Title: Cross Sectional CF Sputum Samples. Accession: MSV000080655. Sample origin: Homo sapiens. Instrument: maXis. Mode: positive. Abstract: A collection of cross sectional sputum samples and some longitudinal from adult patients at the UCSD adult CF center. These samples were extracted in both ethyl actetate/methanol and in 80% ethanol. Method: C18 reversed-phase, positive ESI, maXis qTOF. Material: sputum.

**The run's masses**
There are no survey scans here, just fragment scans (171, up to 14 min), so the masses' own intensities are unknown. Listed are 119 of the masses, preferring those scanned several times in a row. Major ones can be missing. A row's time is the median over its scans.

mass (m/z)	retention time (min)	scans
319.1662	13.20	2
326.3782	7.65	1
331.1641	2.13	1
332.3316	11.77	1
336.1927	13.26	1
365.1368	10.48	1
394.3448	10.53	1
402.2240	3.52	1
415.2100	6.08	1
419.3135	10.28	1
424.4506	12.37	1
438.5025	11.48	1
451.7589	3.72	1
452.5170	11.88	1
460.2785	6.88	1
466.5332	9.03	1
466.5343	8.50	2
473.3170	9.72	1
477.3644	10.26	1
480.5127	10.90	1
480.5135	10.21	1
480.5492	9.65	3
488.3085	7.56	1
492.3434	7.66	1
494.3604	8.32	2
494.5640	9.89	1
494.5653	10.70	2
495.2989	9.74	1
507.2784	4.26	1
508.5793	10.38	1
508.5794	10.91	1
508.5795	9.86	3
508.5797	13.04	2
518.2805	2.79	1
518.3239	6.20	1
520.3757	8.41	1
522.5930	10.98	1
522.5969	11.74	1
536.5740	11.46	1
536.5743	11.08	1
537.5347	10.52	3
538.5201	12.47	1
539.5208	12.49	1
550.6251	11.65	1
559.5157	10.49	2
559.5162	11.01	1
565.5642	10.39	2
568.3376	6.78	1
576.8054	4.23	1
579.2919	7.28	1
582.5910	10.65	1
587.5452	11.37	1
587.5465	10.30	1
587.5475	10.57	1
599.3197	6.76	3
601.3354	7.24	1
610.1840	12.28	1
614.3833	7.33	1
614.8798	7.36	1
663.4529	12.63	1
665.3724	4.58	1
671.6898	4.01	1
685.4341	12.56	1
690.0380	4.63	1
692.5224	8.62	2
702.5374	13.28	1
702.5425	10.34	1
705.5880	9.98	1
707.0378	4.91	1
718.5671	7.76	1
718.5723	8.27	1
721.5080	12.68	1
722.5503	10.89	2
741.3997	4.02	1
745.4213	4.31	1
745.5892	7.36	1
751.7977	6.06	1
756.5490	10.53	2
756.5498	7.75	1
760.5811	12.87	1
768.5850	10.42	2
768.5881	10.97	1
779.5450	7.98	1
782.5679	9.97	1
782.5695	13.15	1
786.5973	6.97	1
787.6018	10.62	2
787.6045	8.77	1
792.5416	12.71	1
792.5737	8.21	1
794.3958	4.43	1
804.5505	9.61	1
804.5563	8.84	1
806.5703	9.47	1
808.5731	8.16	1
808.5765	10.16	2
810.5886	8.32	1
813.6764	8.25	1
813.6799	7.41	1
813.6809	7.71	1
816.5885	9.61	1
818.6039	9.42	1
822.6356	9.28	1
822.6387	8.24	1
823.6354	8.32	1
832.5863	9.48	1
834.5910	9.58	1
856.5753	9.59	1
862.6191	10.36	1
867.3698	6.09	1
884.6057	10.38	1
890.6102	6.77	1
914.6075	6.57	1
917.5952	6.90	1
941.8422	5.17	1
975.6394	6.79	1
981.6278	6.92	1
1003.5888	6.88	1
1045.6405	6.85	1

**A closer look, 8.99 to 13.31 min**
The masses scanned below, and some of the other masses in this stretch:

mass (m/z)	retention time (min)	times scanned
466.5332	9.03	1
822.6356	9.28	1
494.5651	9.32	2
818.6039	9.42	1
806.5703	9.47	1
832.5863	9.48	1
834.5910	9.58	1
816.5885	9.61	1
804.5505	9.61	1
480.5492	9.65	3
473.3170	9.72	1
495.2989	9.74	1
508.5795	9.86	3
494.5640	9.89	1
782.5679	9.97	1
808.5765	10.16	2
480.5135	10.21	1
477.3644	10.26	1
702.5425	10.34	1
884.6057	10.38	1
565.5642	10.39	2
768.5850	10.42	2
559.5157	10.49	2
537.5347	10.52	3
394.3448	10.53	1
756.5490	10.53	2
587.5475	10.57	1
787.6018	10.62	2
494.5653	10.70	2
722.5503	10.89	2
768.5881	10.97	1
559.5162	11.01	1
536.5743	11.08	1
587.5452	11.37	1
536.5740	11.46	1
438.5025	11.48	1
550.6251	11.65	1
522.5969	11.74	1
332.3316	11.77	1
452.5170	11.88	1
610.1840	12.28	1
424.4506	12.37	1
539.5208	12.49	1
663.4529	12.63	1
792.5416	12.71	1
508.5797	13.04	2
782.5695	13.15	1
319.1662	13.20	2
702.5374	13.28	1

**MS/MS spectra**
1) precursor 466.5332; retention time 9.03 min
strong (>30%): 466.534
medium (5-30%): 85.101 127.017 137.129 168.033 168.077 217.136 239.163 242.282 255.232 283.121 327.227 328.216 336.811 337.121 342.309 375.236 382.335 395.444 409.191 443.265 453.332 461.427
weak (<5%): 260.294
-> Ion formula probably C32H68N+.

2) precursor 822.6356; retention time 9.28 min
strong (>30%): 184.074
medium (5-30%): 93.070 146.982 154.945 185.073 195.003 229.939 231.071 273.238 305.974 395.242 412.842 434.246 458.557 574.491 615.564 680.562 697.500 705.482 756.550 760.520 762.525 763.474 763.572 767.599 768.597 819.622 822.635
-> Probably PC O-40:5, C48H88NO7P, as [M+H]+. Confidence 0.74.
Annotated peaks: 93.070 C7H9+; 680.562 C37H79NO7P+; 767.599 C45H84O7P+; 822.635 precursor

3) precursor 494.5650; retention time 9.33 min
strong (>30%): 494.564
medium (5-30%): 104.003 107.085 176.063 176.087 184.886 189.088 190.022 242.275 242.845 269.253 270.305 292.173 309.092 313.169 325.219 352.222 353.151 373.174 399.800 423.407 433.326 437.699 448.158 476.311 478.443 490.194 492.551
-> Ion formula probably C34H72N+. Much of the strong signal is not assigned to this ion.

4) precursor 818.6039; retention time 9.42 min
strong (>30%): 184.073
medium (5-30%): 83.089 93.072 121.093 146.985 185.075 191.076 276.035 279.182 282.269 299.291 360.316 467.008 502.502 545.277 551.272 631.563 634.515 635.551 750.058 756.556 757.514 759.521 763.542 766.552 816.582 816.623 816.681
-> Probably PC O-40:7, C48H84NO7P, as [M+H]+. Confidence 0.75.
Annotated peaks: 146.985 C4H4O4P+; 631.563 C41H75O4+; 766.552 C47H77NO5P+

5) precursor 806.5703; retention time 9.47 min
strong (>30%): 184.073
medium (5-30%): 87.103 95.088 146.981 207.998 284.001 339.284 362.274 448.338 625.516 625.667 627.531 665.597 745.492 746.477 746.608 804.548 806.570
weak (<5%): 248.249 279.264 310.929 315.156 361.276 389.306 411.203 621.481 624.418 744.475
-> Probably PC 38:6, C46H80NO8P, as [M+H]+. Confidence 0.74.
Annotated peaks: 315.156 C12H28O7P+; 389.306 C25H41O3+; 627.531 C41H71O4+; 806.570 precursor

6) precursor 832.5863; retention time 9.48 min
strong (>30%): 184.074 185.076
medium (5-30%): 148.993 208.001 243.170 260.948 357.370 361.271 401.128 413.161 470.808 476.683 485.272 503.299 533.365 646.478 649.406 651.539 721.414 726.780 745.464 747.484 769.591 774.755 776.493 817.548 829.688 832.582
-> Level 3: PC 40:7 | C48H82NO8P | [M+H]+.
Annotated peaks: 208.001 C5H7NO6P+; 361.271 C23H37O3+; 401.128 C25H22O3P+; 485.272 C28H40NO4P+•; 533.365 C31H52NO4P+•; 646.478 C35H69NO7P+; 649.406 C36H60NO7P+•; 747.484 C42H70NO8P+•; 832.582 precursor

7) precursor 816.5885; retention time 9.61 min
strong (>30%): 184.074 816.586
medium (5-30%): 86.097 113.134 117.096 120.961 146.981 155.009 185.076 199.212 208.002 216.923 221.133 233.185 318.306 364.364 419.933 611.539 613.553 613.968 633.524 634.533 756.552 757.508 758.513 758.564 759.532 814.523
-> Tentatively the lipid PC O-40:7;O (C48H84NO8P, [M+H-H2O]+). Confidence 0.57.
Annotated peaks: 86.097 C5H12N+; 155.009 C3H8O5P+; 221.133 C17H17+; 611.539 C41H71O3+; 613.553 C41H73O3+; 758.513 C44H73NO7P+; 758.564 C46H79O6P+•; 759.532 C45H76O7P+; 816.586 precursor

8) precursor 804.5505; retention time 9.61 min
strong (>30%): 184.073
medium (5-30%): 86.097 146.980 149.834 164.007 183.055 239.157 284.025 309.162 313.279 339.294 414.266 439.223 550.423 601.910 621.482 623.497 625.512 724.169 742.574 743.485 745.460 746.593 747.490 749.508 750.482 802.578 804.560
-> Ion formula probably C46H79NO8P+. Confidence 0.79.
Annotated peaks: 86.097 C5H12N+; 414.266 C25H36NO4+; 439.223 C23H36O6P+; 749.508 C43H74O8P+; 804.560 precursor

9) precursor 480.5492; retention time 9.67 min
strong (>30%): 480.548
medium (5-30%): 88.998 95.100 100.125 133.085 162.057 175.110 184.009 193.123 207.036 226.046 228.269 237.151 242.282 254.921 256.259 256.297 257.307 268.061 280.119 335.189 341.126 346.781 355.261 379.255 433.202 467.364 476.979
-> The ion is C33H70N+.

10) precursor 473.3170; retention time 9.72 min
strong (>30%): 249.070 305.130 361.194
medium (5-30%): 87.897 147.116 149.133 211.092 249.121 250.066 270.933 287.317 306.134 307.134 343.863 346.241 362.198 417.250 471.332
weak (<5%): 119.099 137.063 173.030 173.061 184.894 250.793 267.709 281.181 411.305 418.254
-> C29H46O3P+; most likely C29H45O3P as [M+H]+. No structure assigned. Confidence 0.89.
Annotated peaks: 147.116 C11H15+; 149.133 C11H17+; 305.130 C17H22O3P+; 361.194 C21H30O3P+
Possible structures for C29H45O3P [M+H]+ (probability): CC(C)(C)c1ccc(OP(C)(=O)Oc2ccc(C(C)(C)C)cc2C(C)(C)C)c(C(C)(C)C)c1, p=0.25; bis(2,4-ditert-butylphenyl) methyl phosphite, COP(Oc1ccc(C(C)(C)C)cc1C(C)(C)C)Oc1ccc(C(C)(C)C)cc1C(C)(C)C, p=0.14; Cc1cc(C(C)(C)C)c(OP(O)Oc2ccc(C(C)(C)C)cc2C(C)(C)C)c(C(C)(C)C)c1, p=0.11; not listed, p=0.50

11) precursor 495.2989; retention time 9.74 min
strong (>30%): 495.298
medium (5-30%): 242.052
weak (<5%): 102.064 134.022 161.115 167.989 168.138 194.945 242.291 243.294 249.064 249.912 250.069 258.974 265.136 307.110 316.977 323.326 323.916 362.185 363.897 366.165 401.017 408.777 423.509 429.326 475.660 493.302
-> Elutes with scan 10, and together they fit one molecule, C29H45O3P, as [M+H]+ there and [M+Na]+ here. Without that clue: Ion formula probably C31H40N2NaO2+. Another ion of the same compound would help confirm this.

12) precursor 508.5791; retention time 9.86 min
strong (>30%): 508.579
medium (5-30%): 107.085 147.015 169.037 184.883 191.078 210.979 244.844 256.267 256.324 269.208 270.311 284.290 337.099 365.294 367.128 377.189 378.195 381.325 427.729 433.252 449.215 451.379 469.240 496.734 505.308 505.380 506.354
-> Ion formula probably C35H74N+. A better scan would help confirm this. Much of the strong signal is not assigned to this ion.

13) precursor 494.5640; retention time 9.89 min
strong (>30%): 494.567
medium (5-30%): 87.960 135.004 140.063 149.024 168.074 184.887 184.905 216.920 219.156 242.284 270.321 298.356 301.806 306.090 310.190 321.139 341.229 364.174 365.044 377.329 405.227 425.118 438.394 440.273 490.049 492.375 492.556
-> Ion formula probably C34H72N+. Much of the strong signal is not assigned to this ion.

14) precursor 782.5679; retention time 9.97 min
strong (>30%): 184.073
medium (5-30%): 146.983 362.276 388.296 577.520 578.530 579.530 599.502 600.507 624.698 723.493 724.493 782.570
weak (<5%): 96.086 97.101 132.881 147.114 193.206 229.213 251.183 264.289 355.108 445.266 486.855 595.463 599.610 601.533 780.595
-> The ion is C42H82NNaO8P+. Confidence 0.97. Likely class: Glycerophospholipids.
Annotated peaks: 146.983 C2H5NaO4P+; 251.183 C12H27O5+; 599.610 C40H80NaO+; 723.493 C39H73NaO8P+; 724.493 C38H72NNaO8P+; 782.570 precursor

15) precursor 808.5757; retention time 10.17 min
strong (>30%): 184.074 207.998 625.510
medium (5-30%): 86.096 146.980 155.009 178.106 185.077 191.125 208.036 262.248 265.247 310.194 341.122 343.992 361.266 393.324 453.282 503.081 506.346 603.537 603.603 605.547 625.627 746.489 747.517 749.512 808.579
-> Ion formula probably C44H84NNaO8P+. A better scan would help confirm this. Confidence 0.73.
Annotated peaks: 86.096 C5H12N+; 207.998 C3H8NNaO6P+; 625.627 C42H82NaO+; 749.512 C41H75NaO8P+; 808.579 precursor

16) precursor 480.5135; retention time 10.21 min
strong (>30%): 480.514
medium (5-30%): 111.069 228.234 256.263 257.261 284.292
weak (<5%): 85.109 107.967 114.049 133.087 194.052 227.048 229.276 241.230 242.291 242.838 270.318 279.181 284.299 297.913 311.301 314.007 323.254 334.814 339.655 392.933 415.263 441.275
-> Ion formula probably C32H66NO+.

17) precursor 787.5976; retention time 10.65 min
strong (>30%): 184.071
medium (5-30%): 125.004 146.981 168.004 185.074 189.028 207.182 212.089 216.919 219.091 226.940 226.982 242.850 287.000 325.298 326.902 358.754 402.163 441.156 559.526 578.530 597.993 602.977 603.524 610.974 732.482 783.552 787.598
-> Ion formula probably C43H84N2O8P+.

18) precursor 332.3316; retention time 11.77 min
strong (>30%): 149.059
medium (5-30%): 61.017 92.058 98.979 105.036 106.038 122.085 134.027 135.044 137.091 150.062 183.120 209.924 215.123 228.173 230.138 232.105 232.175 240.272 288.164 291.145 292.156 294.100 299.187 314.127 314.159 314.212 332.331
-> Ion formula probably C23H42N+. The call may need more than this one scan. Much of the strong signal is not assigned to this ion.

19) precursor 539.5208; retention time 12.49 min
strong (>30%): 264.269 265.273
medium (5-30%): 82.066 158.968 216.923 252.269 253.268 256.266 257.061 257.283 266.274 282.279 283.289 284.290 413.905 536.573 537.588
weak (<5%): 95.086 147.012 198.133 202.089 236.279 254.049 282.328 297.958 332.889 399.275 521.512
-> Tentatively the lipid Cer 34:1;O2 (C34H67NO3, [M+H]+). The selected precursor is its M+1 isotope peak. Confidence 0.50.

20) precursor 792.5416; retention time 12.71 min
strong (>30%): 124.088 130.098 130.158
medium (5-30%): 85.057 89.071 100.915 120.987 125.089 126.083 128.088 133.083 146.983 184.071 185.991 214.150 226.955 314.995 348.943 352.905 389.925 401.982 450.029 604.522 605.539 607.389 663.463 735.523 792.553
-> By mass alone: 130.158 C8H20N+, 89.071 C3H9N2O+. Formula: undetermined. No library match.

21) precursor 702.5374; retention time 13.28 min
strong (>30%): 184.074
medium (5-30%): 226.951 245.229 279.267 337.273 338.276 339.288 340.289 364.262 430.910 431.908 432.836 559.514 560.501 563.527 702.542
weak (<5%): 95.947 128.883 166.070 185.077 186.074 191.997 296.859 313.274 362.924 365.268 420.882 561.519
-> The ion is C39H77NO7P+. Confidence 0.96.
Annotated peaks: 279.267 C19H35O+; 337.273 C21H37O3+; 339.288 C21H39O3+; 702.542 precursor

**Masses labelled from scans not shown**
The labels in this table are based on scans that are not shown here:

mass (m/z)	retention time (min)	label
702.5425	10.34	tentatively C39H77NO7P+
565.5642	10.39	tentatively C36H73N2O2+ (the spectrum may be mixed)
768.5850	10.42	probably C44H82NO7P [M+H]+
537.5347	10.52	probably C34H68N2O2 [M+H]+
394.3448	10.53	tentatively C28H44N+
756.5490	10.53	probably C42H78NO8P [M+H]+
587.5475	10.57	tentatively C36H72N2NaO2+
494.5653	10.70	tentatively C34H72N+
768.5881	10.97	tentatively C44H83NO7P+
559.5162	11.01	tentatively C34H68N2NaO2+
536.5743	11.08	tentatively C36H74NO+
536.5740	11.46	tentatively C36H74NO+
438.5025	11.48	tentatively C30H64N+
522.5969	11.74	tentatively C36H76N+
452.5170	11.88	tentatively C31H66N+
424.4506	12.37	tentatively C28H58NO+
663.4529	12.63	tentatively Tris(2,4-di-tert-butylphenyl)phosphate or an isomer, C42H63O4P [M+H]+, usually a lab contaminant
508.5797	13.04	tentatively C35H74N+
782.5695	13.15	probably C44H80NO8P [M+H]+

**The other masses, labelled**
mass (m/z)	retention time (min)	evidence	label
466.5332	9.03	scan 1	tentatively C32H68N+
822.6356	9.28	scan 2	likely PC O-40:5, C48H88NO7P [M+H]+
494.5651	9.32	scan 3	tentatively C34H72N+ (the spectrum may be mixed)
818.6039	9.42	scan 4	likely PC O-40:7, C48H84NO7P [M+H]+
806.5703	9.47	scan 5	likely PC 38:6, C46H80NO8P [M+H]+
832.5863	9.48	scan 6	PC 40:7, C48H82NO8P [M+H]+
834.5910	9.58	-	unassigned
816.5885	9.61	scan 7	tentatively PC O-40:7;O, C48H84NO8P [M+H-H2O]+
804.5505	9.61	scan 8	tentatively C46H79NO8P+
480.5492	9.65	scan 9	probably C33H70N+
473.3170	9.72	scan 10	probably C29H45O3P [M+H]+
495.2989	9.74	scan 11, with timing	tentatively C31H40N2NaO2+, though it may just be [M+Na]+ of the molecule that gives 473.3170 (C29H45O3P)
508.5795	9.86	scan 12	tentatively C35H74N+ (the spectrum may be mixed)
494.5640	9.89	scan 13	tentatively C34H72N+ (the spectrum may be mixed)
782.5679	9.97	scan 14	C42H82NNaO8P+
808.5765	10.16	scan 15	tentatively C44H84NNaO8P+
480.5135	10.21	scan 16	tentatively C32H66NO+
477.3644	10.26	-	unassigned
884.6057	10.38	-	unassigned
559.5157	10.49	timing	probably [M+Na]+ of the molecule that gives 537.5347 (C34H68N2O2)
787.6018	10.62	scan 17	tentatively C43H84N2O8P+
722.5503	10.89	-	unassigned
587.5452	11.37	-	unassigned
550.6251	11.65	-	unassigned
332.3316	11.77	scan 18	tentatively C23H42N+ (the spectrum may be mixed)
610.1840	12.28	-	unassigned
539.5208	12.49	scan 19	perhaps an isotope peak of C34H68NO3+
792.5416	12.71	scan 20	unassigned
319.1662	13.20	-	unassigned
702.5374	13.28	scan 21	C39H77NO7P+

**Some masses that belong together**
- At 10.52 min, 2 masses probably come from one molecule, C34H68N2O2: 537.5347 [M+H]+ and 559.5157 [M+Na]+.